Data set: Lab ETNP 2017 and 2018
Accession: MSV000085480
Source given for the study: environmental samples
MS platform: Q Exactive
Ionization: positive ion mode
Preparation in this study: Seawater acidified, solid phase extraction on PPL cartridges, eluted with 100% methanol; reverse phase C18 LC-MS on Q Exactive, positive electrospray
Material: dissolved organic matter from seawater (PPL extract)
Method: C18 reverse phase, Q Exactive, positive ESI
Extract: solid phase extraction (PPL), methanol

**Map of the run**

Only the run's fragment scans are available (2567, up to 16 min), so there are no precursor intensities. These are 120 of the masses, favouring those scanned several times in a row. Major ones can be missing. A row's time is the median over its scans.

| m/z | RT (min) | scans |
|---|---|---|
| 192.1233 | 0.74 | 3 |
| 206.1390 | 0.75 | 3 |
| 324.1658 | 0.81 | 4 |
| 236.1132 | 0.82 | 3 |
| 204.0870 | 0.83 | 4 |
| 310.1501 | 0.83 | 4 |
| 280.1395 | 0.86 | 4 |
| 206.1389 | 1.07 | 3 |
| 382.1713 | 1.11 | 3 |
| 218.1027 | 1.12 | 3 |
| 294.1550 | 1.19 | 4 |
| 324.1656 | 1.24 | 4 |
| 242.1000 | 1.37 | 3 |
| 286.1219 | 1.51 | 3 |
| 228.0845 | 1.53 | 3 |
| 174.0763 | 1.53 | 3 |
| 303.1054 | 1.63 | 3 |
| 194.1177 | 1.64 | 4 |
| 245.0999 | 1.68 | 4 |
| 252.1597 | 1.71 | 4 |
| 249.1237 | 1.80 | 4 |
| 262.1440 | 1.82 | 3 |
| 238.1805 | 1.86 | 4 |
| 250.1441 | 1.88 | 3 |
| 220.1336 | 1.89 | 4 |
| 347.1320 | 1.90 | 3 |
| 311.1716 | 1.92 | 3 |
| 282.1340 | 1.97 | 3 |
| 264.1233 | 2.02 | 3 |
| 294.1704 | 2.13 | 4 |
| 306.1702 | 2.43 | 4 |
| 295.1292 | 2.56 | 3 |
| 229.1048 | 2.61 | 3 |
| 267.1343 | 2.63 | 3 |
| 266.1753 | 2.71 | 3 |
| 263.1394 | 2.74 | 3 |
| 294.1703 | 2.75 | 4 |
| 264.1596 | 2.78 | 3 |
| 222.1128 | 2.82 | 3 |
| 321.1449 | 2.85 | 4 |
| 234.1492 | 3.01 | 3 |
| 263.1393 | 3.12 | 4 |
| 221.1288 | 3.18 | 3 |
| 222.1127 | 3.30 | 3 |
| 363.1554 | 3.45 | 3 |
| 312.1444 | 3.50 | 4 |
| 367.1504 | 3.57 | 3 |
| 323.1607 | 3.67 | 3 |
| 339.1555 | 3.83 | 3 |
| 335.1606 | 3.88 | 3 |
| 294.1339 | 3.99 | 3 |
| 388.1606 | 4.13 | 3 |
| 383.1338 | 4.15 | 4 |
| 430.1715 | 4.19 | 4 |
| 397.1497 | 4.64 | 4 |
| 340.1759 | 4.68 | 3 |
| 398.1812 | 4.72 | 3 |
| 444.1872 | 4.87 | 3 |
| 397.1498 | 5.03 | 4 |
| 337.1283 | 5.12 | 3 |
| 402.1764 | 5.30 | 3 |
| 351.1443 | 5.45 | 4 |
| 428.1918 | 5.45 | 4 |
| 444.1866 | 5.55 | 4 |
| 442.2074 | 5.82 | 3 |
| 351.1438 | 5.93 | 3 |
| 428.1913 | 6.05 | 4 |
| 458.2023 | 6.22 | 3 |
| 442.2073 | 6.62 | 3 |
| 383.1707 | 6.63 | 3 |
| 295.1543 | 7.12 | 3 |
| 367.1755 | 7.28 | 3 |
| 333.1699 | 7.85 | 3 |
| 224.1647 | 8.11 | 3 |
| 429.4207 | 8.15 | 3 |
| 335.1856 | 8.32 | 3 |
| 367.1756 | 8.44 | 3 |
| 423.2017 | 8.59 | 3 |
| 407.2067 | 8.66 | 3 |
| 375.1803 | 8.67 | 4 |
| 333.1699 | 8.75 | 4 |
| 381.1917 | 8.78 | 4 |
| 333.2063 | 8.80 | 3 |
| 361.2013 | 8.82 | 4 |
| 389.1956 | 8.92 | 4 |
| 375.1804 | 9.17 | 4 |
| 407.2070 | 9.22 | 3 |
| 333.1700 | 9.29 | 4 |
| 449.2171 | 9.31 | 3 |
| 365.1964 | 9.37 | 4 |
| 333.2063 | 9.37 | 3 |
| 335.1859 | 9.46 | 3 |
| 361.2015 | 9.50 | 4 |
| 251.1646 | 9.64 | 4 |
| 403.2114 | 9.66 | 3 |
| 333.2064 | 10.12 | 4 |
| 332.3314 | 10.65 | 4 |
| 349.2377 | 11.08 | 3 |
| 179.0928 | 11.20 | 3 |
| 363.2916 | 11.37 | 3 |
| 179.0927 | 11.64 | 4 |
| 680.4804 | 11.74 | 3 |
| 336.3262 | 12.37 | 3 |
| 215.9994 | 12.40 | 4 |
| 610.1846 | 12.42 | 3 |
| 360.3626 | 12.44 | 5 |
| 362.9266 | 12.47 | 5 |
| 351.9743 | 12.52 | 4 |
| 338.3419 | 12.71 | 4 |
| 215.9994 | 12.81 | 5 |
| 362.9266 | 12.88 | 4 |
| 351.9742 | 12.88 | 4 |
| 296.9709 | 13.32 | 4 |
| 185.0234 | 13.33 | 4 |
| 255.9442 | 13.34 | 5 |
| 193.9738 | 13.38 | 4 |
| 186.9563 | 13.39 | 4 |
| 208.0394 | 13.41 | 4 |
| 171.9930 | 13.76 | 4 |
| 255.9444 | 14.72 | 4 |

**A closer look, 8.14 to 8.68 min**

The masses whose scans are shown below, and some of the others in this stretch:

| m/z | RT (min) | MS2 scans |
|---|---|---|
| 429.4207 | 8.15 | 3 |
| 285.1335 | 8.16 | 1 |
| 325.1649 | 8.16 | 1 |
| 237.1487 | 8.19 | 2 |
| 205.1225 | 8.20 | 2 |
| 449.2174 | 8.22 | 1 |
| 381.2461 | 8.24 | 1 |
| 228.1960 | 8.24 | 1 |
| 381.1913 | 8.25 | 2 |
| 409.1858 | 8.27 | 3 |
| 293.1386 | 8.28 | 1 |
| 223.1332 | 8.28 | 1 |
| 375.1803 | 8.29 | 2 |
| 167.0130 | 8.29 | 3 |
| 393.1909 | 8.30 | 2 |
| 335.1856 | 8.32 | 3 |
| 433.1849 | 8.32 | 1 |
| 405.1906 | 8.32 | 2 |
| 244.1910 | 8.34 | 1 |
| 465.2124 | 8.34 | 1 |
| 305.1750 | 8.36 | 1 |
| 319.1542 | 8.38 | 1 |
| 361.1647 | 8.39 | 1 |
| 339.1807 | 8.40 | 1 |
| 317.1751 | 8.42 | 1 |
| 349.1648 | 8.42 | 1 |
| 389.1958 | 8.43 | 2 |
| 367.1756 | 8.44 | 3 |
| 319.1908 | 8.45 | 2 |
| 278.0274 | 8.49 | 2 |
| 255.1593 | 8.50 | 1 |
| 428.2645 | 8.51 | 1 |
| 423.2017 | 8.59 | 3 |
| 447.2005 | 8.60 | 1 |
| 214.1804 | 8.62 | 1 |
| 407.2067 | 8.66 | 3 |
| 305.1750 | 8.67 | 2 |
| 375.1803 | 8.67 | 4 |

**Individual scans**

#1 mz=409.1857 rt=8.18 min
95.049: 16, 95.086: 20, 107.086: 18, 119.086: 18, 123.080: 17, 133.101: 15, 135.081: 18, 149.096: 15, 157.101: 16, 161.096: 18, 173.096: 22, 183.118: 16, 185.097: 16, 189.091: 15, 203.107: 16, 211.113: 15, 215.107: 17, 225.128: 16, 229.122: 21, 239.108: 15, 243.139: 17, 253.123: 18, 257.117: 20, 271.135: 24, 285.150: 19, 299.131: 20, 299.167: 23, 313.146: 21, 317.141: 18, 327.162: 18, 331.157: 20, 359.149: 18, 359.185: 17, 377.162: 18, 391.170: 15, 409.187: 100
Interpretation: C21H29O8+; most likely C21H28O8 as [M+H]+. No structure assigned. This scan alone may not settle the call.
Fragment ions: m/z 409.187 C21H29O8+ precursor; m/z 359.149 C20H23O6+; m/z 243.139 C16H19O2+; m/z 229.122 C15H17O2+; m/z 225.128 C16H17O+; m/z 215.107 C14H15O2+; m/z 211.113 C15H15O+; m/z 203.107 C13H15O2+; m/z 189.091 C12H13O2+; m/z 185.097 C13H13O+; m/z 173.096 C12H13O+; m/z 161.096 C11H13O+; m/z 157.101 C12H13+; m/z 149.096 C10H13O+; m/z 135.081 C9H11O+; m/z 133.101 C10H13+; m/z 123.080 C8H11O+; m/z 119.086 C9H11+; m/z 107.086 C8H11+; m/z 95.086 C7H11+; m/z 95.049 C6H7O+

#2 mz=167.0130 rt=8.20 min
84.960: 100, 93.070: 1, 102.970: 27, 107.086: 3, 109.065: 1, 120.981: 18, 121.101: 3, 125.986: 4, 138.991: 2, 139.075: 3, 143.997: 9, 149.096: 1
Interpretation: Reads as inorganic or metal-containing ion.

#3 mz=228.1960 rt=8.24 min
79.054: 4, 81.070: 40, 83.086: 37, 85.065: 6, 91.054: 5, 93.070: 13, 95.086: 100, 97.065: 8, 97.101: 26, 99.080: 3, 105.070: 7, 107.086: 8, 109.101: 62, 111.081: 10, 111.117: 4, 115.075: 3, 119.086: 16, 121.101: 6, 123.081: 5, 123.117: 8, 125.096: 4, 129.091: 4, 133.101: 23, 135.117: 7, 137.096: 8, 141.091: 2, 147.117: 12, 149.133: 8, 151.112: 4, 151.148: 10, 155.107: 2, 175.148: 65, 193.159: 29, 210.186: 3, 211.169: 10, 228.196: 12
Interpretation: The ion is C13H26NO2+. Class: Fatty Acyls.
Fragment ions: m/z 228.196 C13H26NO2+ precursor; m/z 211.169 C13H23O2+ (NH3 lost); m/z 193.159 C13H21O+ (H2O + NH3 lost); m/z 175.148 C13H19+ (2 H2O + NH3 lost); m/z 151.148 C11H19+ (C2H7NO2 lost); m/z 149.133 C11H17+; m/z 147.117 C11H15+; m/z 135.117 C10H15+; m/z 133.101 C10H13+; m/z 123.117 C9H15+; m/z 123.081 C8H11O+; m/z 121.101 C9H13+; m/z 119.086 C9H11+; m/z 111.117 C8H15+; m/z 111.081 C7H11O+; m/z 109.101 C8H13+; m/z 107.086 C8H11+; m/z 105.070 C8H9+; m/z 97.101 C7H13+; m/z 97.065 C6H9O+; m/z 95.086 C7H11+; m/z 93.070 C7H9+; m/z 91.054 C7H7+; m/z 85.065 C5H9O+; m/z 83.086 C6H11+; m/z 81.070 C6H9+; m/z 79.054 C6H7+

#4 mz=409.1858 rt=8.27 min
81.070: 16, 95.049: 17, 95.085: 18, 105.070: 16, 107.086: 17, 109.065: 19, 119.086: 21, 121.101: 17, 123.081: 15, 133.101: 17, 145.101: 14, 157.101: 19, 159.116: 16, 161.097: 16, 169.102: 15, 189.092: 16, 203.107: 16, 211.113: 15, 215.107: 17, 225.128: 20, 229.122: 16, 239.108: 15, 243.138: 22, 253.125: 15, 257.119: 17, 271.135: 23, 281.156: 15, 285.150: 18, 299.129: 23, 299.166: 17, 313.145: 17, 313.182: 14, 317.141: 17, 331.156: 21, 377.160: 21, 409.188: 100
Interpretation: C21H29O8+; most likely C21H28O8 as [M+H]+. No structure assigned. This scan alone may not settle the call.
Ranked candidates for C21H28O8 [M+H]+: 10% COC(=O)CC1C(C)C(=O)OC2CC3C(C)CC(=O)C(O)C3(C)C3C(=O)OCC213 (in silico); 7% COC(=O)C(C)C1CCC23C4CC(C(C)(C)C)C25C(OC(=O)C5O)OC13C(=O)O4; 5% COC(C)=C1CC2(OC1=O)C1OC1C1(O)C3C(=O)OC(C3C(C)C)C(OC)C21C; 78% not listed
Fragment ions: m/z 409.188 C21H29O8+ precursor; m/z 377.160 C20H25O7+ (CH4O lost); m/z 243.138 C16H19O2+; m/z 229.122 C15H17O2+; m/z 225.128 C16H17O+; m/z 215.107 C14H15O2+; m/z 211.113 C15H15O+; m/z 203.107 C13H15O2+; m/z 189.092 C12H13O2+; m/z 169.102 C13H13+; m/z 161.097 C11H13O+; m/z 159.116 C12H15+; m/z 157.101 C12H13+; m/z 145.101 C11H13+; m/z 133.101 C10H13+; m/z 123.081 C8H11O+; m/z 121.101 C9H13+; m/z 119.086 C9H11+; m/z 109.065 C7H9O+; m/z 107.086 C8H11+; m/z 105.070 C8H9+; m/z 95.085 C7H11+; m/z 95.049 C6H7O+; m/z 81.070 C6H9+

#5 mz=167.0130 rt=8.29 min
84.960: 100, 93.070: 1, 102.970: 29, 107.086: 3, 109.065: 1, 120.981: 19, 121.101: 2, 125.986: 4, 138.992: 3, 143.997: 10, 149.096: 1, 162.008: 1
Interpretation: Reads as inorganic or metal-containing ion.

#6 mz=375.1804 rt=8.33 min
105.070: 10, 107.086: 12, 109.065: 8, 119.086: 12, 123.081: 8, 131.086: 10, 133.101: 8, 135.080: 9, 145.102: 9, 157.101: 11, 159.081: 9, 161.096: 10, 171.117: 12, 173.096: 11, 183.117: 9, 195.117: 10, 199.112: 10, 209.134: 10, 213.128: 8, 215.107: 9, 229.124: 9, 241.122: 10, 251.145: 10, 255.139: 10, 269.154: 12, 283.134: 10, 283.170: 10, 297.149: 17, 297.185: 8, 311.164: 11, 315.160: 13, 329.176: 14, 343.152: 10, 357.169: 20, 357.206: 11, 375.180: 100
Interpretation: The ion is C21H27O6+.
Fragment ions: m/z 375.180 C21H27O6+ precursor; m/z 329.176 C20H25O4+ (CH2O2 lost); m/z 315.160 C19H23O4+ (C2H4O2 lost); m/z 311.164 C20H23O3+ (CH2O2 + H2O lost); m/z 297.185 C20H25O2+ (CH2O4 lost); m/z 297.149 C19H21O3+ (C2H6O3 lost); m/z 283.170 C19H23O2+ (C2H4O4 lost); m/z 283.134 C18H19O3+ (C3H8O3 lost); m/z 269.154 C18H21O2+; m/z 255.139 C17H19O2+; m/z 241.122 C16H17O2+; m/z 215.107 C14H15O2+; m/z 213.128 C15H17O+; m/z 199.112 C14H15O+; m/z 195.117 C15H15+; m/z 183.117 C14H15+; m/z 173.096 C12H13O+; m/z 171.117 C13H15+; m/z 161.096 C11H13O+; m/z 159.081 C11H11O+; m/z 157.101 C12H13+; m/z 145.102 C11H13+; m/z 135.080 C9H11O+; m/z 133.101 C10H13+; m/z 131.086 C10H11+; m/z 123.081 C8H11O+; m/z 119.086 C9H11+; m/z 109.065 C7H9O+; m/z 107.086 C8H11+; m/z 105.070 C8H9+

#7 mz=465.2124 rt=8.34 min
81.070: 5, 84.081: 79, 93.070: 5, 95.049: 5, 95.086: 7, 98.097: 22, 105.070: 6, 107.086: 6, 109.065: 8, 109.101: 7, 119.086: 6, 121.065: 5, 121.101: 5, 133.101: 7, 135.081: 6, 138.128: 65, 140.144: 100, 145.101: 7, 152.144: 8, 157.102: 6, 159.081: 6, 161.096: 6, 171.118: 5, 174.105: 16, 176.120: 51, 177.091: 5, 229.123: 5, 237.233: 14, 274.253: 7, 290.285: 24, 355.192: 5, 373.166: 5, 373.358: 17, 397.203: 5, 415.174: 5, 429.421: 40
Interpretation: Low-mass fragments fit 171.118 C13H15+, 157.102 C12H13+, 152.144 C10H18N+, 145.101 C11H13+, 140.144 C9H18N+, 138.128 C9H16N+, 135.081 C9H11O+, 133.101 C10H13+, 121.101 C9H13+, 119.086 C9H11+, 109.101 C8H13+, 109.065 C7H9O+, 107.086 C8H11+, 105.070 C8H9+, 98.097 C6H12N+, 95.086 C7H11+, 84.081 C5H10N+. Commonly read as 84.081 (lysine or pipecolate immonium), though other structures fit.

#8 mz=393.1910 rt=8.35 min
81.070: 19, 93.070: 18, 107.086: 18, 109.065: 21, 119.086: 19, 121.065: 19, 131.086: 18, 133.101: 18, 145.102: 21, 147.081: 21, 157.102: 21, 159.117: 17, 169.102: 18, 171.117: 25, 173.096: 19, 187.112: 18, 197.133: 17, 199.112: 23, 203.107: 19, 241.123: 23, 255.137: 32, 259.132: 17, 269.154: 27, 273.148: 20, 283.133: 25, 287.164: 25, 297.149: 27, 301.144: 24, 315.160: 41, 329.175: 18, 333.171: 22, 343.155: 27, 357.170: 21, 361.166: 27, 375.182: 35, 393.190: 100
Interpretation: C21H29O7+; most likely C21H28O7 as [M+H]+. No structure assigned.
Fragment ions: m/z 393.190 C21H29O7+ precursor; m/z 375.182 C21H27O6+ (H2O lost); m/z 361.166 C20H25O6+ (CH4O lost); m/z 357.170 C21H25O5+ (2 H2O lost); m/z 343.155 C20H23O5+; m/z 333.171 C19H25O5+ (C2H4O2 lost); m/z 329.175 C20H25O4+ (CH2O2 + H2O lost); m/z 315.160 C19H23O4+ (C2H6O3 lost); m/z 301.144 C18H21O4+ (C3H8O3 lost); m/z 297.149 C19H21O3+; m/z 287.164 C18H23O3+; m/z 283.133 C18H19O3+; m/z 269.154 C18H21O2+; m/z 255.137 C17H19O2+; m/z 241.123 C16H17O2+; m/z 203.107 C13H15O2+; m/z 199.112 C14H15O+; m/z 197.133 C15H17+; m/z 187.112 C13H15O+; m/z 173.096 C12H13O+; m/z 171.117 C13H15+; m/z 169.102 C13H13+; m/z 159.117 C12H15+; m/z 157.102 C12H13+; m/z 147.081 C10H11O+; m/z 145.102 C11H13+; m/z 133.101 C10H13+; m/z 131.086 C10H11+; m/z 121.065 C8H9O+; m/z 119.086 C9H11+; m/z 109.065 C7H9O+; m/z 107.086 C8H11+; m/z 93.070 C7H9+; m/z 81.070 C6H9+

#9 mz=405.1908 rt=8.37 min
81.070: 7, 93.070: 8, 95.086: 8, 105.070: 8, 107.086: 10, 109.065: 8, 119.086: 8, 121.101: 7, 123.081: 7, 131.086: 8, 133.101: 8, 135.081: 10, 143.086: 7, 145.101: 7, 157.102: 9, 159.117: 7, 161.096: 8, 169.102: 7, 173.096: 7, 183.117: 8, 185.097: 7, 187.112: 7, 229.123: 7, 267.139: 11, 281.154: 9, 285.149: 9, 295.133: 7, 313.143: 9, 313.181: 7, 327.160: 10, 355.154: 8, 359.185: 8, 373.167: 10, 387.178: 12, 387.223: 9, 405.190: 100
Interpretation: C22H29O7+; most likely C22H28O7 as [M+H]+. No structure assigned.
Fragment ions: m/z 405.190 C22H29O7+ precursor; m/z 359.185 C21H27O5+ (CH2O2 lost); m/z 355.154 C21H23O5+; m/z 327.160 C20H23O4+ (C2H6O3 lost); m/z 313.181 C20H25O3+ (C2H4O4 lost); m/z 313.143 C19H21O4+ (C3H8O3 lost); m/z 295.133 C19H19O3+; m/z 285.149 C18H21O3+; m/z 281.154 C19H21O2+; m/z 267.139 C18H19O2+; m/z 229.123 C15H17O2+; m/z 187.112 C13H15O+; m/z 185.097 C13H13O+; m/z 183.117 C14H15+; m/z 173.096 C12H13O+; m/z 169.102 C13H13+; m/z 161.096 C11H13O+; m/z 159.117 C12H15+; m/z 157.102 C12H13+; m/z 145.101 C11H13+; m/z 143.086 C11H11+; m/z 135.081 C9H11O+; m/z 133.101 C10H13+; m/z 131.086 C10H11+; m/z 123.081 C8H11O+; m/z 121.101 C9H13+; m/z 119.086 C9H11+; m/z 109.065 C7H9O+; m/z 107.086 C8H11+; m/z 105.070 C8H9+; m/z 95.086 C7H11+; m/z 93.070 C7H9+; m/z 81.070 C6H9+

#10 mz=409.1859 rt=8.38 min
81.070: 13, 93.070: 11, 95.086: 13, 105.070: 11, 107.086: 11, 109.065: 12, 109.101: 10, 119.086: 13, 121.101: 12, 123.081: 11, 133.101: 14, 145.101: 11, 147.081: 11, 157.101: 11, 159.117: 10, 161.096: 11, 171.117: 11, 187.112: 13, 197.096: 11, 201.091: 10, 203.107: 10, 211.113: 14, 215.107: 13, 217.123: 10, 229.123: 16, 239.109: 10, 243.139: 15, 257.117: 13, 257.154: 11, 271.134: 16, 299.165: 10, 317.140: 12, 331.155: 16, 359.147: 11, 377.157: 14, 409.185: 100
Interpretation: C21H29O8+; most likely C21H28O8 as [M+H]+. No structure assigned.
Fragment ions: m/z 409.185 C21H29O8+ precursor; m/z 331.155 C19H23O5+ (C2H6O3 lost); m/z 299.165 C19H23O3+; m/z 271.134 C17H19O3+; m/z 257.154 C17H21O2+; m/z 257.117 C16H17O3+; m/z 243.139 C16H19O2+; m/z 229.123 C15H17O2+; m/z 217.123 C14H17O2+; m/z 215.107 C14H15O2+; m/z 211.113 C15H15O+; m/z 203.107 C13H15O2+; m/z 201.091 C13H13O2+; m/z 197.096 C14H13O+; m/z 187.112 C13H15O+; m/z 171.117 C13H15+; m/z 161.096 C11H13O+; m/z 159.117 C12H15+; m/z 157.101 C12H13+; m/z 147.081 C10H11O+; m/z 145.101 C11H13+; m/z 133.101 C10H13+; m/z 123.081 C8H11O+; m/z 121.101 C9H13+; m/z 119.086 C9H11+; m/z 109.101 C8H13+; m/z 109.065 C7H9O+; m/z 107.086 C8H11+; m/z 105.070 C8H9+; m/z 95.086 C7H11+; m/z 93.070 C7H9+; m/z 81.070 C6H9+

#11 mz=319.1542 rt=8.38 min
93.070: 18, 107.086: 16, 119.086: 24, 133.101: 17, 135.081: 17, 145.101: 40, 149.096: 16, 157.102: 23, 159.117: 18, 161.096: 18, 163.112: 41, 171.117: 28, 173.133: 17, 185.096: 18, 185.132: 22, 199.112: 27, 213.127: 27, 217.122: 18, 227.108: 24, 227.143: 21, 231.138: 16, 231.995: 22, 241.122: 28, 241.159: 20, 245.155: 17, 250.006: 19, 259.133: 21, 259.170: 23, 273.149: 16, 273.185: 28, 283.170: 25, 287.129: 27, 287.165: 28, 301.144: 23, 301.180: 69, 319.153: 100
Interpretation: The ion is C18H23O5+.
Fragment ions: m/z 319.153 C18H23O5+ precursor; m/z 301.144 C18H21O4+ (H2O lost); m/z 287.129 C17H19O4+ (CH4O lost); m/z 273.149 C17H21O3+ (CH2O2 lost); m/z 259.133 C16H19O3+ (C2H4O2 lost); m/z 245.155 C16H21O2+ (C2H2O3 lost); m/z 241.159 C17H21O+ (CH2O4 lost); m/z 241.122 C16H17O2+ (C2H6O3 lost); m/z 231.138 C15H19O2+ (C3H4O3 lost); m/z 227.143 C16H19O+ (C2H4O4 lost); m/z 227.108 C15H15O2+ (C3H8O3 lost); m/z 217.122 C14H17O2+; m/z 213.127 C15H17O+; m/z 199.112 C14H15O+; m/z 185.132 C14H17+; m/z 185.096 C13H13O+; m/z 173.133 C13H17+; m/z 171.117 C13H15+; m/z 163.112 C11H15O+; m/z 161.096 C11H13O+; m/z 159.117 C12H15+; m/z 157.102 C12H13+; m/z 149.096 C10H13O+; m/z 145.101 C11H13+; m/z 135.081 C9H11O+; m/z 133.101 C10H13+; m/z 119.086 C9H11+; m/z 107.086 C8H11+; m/z 93.070 C7H9+

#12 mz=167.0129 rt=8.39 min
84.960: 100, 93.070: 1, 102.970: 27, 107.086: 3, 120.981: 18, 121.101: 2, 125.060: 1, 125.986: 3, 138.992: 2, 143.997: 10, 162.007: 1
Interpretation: Reads as inorganic or metal-containing ion.

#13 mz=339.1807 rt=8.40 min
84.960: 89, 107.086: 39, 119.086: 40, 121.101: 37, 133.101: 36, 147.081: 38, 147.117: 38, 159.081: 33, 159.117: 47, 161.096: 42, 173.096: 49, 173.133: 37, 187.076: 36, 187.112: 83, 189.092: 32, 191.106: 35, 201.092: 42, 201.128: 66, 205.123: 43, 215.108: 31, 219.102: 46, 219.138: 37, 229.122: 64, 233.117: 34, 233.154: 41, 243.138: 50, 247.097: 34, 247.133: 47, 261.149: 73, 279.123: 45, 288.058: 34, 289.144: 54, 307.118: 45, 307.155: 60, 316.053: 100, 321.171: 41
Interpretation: C18H27O6+; most likely C18H26O6 as [M+H]+. No structure assigned.
Fragment ions: m/z 321.171 C18H25O5+ (H2O lost); m/z 307.155 C17H23O5+ (CH4O lost); m/z 289.144 C17H21O4+; m/z 279.123 C15H19O5+ (C3H8O lost); m/z 261.149 C16H21O3+ (C2H6O3 lost); m/z 247.133 C15H19O3+ (C3H8O3 lost); m/z 243.138 C16H19O2+; m/z 233.154 C15H21O2+; m/z 233.117 C14H17O3+; m/z 229.122 C15H17O2+; m/z 219.138 C14H19O2+; m/z 219.102 C13H15O3+; m/z 205.123 C13H17O2+; m/z 201.128 C14H17O+; m/z 191.106 C12H15O2+; m/z 189.092 C12H13O2+; m/z 187.112 C13H15O+; m/z 173.133 C13H17+; m/z 173.096 C12H13O+; m/z 161.096 C11H13O+; m/z 159.117 C12H15+; m/z 159.081 C11H11O+; m/z 147.117 C11H15+; m/z 147.081 C10H11O+; m/z 133.101 C10H13+; m/z 121.101 C9H13+; m/z 119.086 C9H11+; m/z 107.086 C8H11+

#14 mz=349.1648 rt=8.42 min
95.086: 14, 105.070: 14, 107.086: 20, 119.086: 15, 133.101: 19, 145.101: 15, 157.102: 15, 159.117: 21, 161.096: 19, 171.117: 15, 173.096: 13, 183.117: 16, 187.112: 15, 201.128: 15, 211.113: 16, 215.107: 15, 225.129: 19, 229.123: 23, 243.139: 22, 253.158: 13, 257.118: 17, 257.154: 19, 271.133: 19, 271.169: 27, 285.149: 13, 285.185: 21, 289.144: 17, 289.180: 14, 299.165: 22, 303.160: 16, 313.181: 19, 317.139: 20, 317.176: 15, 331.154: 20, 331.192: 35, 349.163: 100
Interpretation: The ion is C19H25O6+.
Fragment ions: m/z 349.163 C19H25O6+ precursor; m/z 331.154 C19H23O5+ (H2O lost); m/z 317.139 C18H21O5+ (CH4O lost); m/z 303.160 C18H23O4+ (CH2O2 lost); m/z 289.144 C17H21O4+ (C2H4O2 lost); m/z 285.149 C18H21O3+ (CH2O2 + H2O lost); m/z 271.169 C18H23O2+ (CH2O4 lost); m/z 271.133 C17H19O3+ (C2H6O3 lost); m/z 257.154 C17H21O2+ (C2H4O4 lost); m/z 257.118 C16H17O3+ (C3H8O3 lost); m/z 253.158 C18H21O+ (CH4O5 lost); m/z 243.139 C16H19O2+; m/z 229.123 C15H17O2+; m/z 225.129 C16H17O+; m/z 215.107 C14H15O2+; m/z 211.113 C15H15O+; m/z 201.128 C14H17O+; m/z 187.112 C13H15O+; m/z 183.117 C14H15+; m/z 173.096 C12H13O+; m/z 171.117 C13H15+; m/z 161.096 C11H13O+; m/z 159.117 C12H15+; m/z 157.102 C12H13+; m/z 145.101 C11H13+; m/z 133.101 C10H13+; m/z 119.086 C9H11+; m/z 107.086 C8H11+; m/z 105.070 C8H9+; m/z 95.086 C7H11+

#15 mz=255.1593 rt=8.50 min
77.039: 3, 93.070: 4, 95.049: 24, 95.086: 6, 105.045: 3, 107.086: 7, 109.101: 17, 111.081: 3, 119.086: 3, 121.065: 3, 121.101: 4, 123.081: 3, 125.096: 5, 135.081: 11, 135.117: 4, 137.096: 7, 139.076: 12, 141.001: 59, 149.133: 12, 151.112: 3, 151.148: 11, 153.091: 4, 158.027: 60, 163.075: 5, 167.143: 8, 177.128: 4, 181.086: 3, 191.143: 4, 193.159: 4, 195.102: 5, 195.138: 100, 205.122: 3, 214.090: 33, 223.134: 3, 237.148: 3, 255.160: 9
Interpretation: C14H23O4+; most likely C14H22O4 as [M+H]+. No structure assigned.
Fragment ions: m/z 255.160 C14H23O4+ precursor; m/z 195.138 C12H19O2+ (C2H4O2 lost); m/z 195.102 C11H15O3+ (C3H8O lost); m/z 191.143 C13H19O+ (CH2O2 + H2O lost); m/z 167.143 C11H19O+ (C3H4O3 lost); m/z 153.091 C9H13O2+; m/z 151.148 C11H19+; m/z 149.133 C11H17+; m/z 139.076 C8H11O2+; m/z 137.096 C9H13O+; m/z 135.117 C10H15+; m/z 135.081 C9H11O+; m/z 125.096 C8H13O+; m/z 109.101 C8H13+; m/z 107.086 C8H11+; m/z 95.086 C7H11+; m/z 95.049 C6H7O+

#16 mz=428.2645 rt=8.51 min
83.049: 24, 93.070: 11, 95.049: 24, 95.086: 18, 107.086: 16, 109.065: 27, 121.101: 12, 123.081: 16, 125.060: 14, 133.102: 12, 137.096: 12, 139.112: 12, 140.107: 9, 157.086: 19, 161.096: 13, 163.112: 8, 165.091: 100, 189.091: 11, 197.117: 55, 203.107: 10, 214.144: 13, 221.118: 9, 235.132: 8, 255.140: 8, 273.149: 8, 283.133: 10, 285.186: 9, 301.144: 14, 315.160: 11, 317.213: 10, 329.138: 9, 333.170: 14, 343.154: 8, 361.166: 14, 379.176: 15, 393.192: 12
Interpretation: C22H38NO7+; most likely C22H37NO7 as [M+H]+. No structure assigned.
Fragment ions: m/z 333.170 C19H25O5+; m/z 315.160 C19H23O4+; m/z 285.186 C19H25O2+; m/z 221.118 C13H17O3+; m/z 214.144 C11H20NO3+; m/z 203.107 C13H15O2+; m/z 197.117 C11H17O3+; m/z 189.091 C12H13O2+; m/z 165.091 C10H13O2+; m/z 163.112 C11H15O+; m/z 161.096 C11H13O+; m/z 157.086 C8H13O3+; m/z 140.107 C8H14NO+; m/z 139.112 C9H15O+; m/z 137.096 C9H13O+; m/z 133.102 C10H13+; m/z 125.060 C7H9O2+; m/z 123.081 C8H11O+; m/z 121.101 C9H13+; m/z 109.065 C7H9O+; m/z 107.086 C8H11+; m/z 95.086 C7H11+; m/z 95.049 C6H7O+; m/z 93.070 C7H9+; m/z 83.049 C5H7O+

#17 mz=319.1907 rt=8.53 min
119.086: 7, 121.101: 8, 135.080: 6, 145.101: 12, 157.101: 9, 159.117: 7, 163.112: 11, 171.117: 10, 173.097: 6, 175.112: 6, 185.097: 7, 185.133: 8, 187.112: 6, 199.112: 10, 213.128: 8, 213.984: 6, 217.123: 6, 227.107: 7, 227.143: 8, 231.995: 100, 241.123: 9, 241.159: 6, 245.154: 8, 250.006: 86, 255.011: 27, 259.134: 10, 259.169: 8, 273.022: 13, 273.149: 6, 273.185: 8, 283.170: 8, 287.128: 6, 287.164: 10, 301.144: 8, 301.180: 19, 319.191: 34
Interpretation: The ion is C19H27O4+. Much of the strong signal is not assigned to this ion.

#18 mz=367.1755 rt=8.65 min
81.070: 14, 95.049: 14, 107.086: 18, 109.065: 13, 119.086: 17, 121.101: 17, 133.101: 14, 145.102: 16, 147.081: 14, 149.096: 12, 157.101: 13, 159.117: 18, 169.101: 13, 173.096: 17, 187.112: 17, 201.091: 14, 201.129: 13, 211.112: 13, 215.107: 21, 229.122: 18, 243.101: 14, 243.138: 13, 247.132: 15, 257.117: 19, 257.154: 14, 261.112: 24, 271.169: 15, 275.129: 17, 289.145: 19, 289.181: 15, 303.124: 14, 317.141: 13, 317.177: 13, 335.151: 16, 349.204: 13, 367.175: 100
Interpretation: C19H27O7+; most likely C19H26O7 as [M+H]+. No structure assigned.
Fragment ions: m/z 367.175 C19H27O7+ precursor; m/z 303.124 C17H19O5+; m/z 289.181 C18H25O3+ (CH2O4 lost); m/z 271.169 C18H23O2+ (CH4O5 lost); m/z 261.112 C15H17O4+; m/z 257.154 C17H21O2+; m/z 257.117 C16H17O3+; m/z 243.138 C16H19O2+; m/z 229.122 C15H17O2+; m/z 215.107 C14H15O2+; m/z 201.091 C13H13O2+; m/z 187.112 C13H15O+; m/z 173.096 C12H13O+; m/z 169.101 C13H13+; m/z 159.117 C12H15+; m/z 157.101 C12H13+; m/z 149.096 C10H13O+; m/z 147.081 C10H11O+; m/z 145.102 C11H13+; m/z 133.101 C10H13+; m/z 121.101 C9H13+; m/z 119.086 C9H11+; m/z 109.065 C7H9O+; m/z 107.086 C8H11+; m/z 95.049 C6H7O+; m/z 81.070 C6H9+

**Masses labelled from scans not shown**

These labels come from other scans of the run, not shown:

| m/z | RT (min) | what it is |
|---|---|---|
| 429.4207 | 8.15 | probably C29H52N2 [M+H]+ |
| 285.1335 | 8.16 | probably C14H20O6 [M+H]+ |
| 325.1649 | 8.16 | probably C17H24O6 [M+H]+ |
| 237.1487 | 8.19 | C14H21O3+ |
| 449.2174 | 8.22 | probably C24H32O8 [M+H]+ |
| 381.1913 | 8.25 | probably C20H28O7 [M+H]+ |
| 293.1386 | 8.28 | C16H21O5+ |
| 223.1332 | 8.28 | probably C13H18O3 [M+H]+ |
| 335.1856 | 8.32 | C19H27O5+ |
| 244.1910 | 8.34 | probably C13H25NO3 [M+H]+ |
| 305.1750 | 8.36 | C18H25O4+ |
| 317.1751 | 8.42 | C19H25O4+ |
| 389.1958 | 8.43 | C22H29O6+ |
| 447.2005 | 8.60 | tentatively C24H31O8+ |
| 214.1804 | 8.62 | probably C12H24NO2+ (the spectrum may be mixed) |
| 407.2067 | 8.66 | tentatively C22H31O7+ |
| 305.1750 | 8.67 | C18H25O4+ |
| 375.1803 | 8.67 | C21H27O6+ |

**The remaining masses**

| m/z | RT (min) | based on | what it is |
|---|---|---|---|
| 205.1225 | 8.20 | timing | probably [M+H-H2O]+ of the molecule that gives 223.1332 (C13H18O3) |
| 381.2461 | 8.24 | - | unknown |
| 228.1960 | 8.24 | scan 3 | C13H26NO2+ |
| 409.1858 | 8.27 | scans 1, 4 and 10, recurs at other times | probably C21H28O8 [M+H]+ (perhaps background, or a peak's tail) |
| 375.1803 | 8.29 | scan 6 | C21H27O6+ |
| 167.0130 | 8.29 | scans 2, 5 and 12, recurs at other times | probably an inorganic or metal-containing ion (perhaps background, or a peak's tail) |
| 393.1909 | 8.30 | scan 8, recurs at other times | probably C21H28O7 [M+H]+ (perhaps background, or a peak's tail) |
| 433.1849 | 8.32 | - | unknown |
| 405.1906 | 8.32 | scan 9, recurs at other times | probably C22H28O7 [M+H]+ (perhaps background, or a peak's tail) |
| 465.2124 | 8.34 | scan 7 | unknown |
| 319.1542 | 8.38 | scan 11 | C18H23O5+ |
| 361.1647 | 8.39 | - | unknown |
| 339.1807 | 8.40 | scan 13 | probably C18H26O6 [M+H]+ |
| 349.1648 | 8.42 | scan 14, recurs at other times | C19H25O6+ (perhaps background, or a peak's tail) |
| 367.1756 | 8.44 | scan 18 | probably C19H26O7 [M+H]+ |
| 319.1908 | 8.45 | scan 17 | probably C19H27O4+ (the spectrum may be mixed) |
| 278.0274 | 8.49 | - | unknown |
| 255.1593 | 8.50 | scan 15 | probably C14H22O4 [M+H]+ |
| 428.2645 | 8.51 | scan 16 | probably C22H37NO7 [M+H]+ |
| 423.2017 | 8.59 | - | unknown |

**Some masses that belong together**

- At 8.28 min, 2 masses probably come from one molecule, C13H18O3: 223.1332 [M+H]+ and 205.1225 [M+H-H2O]+.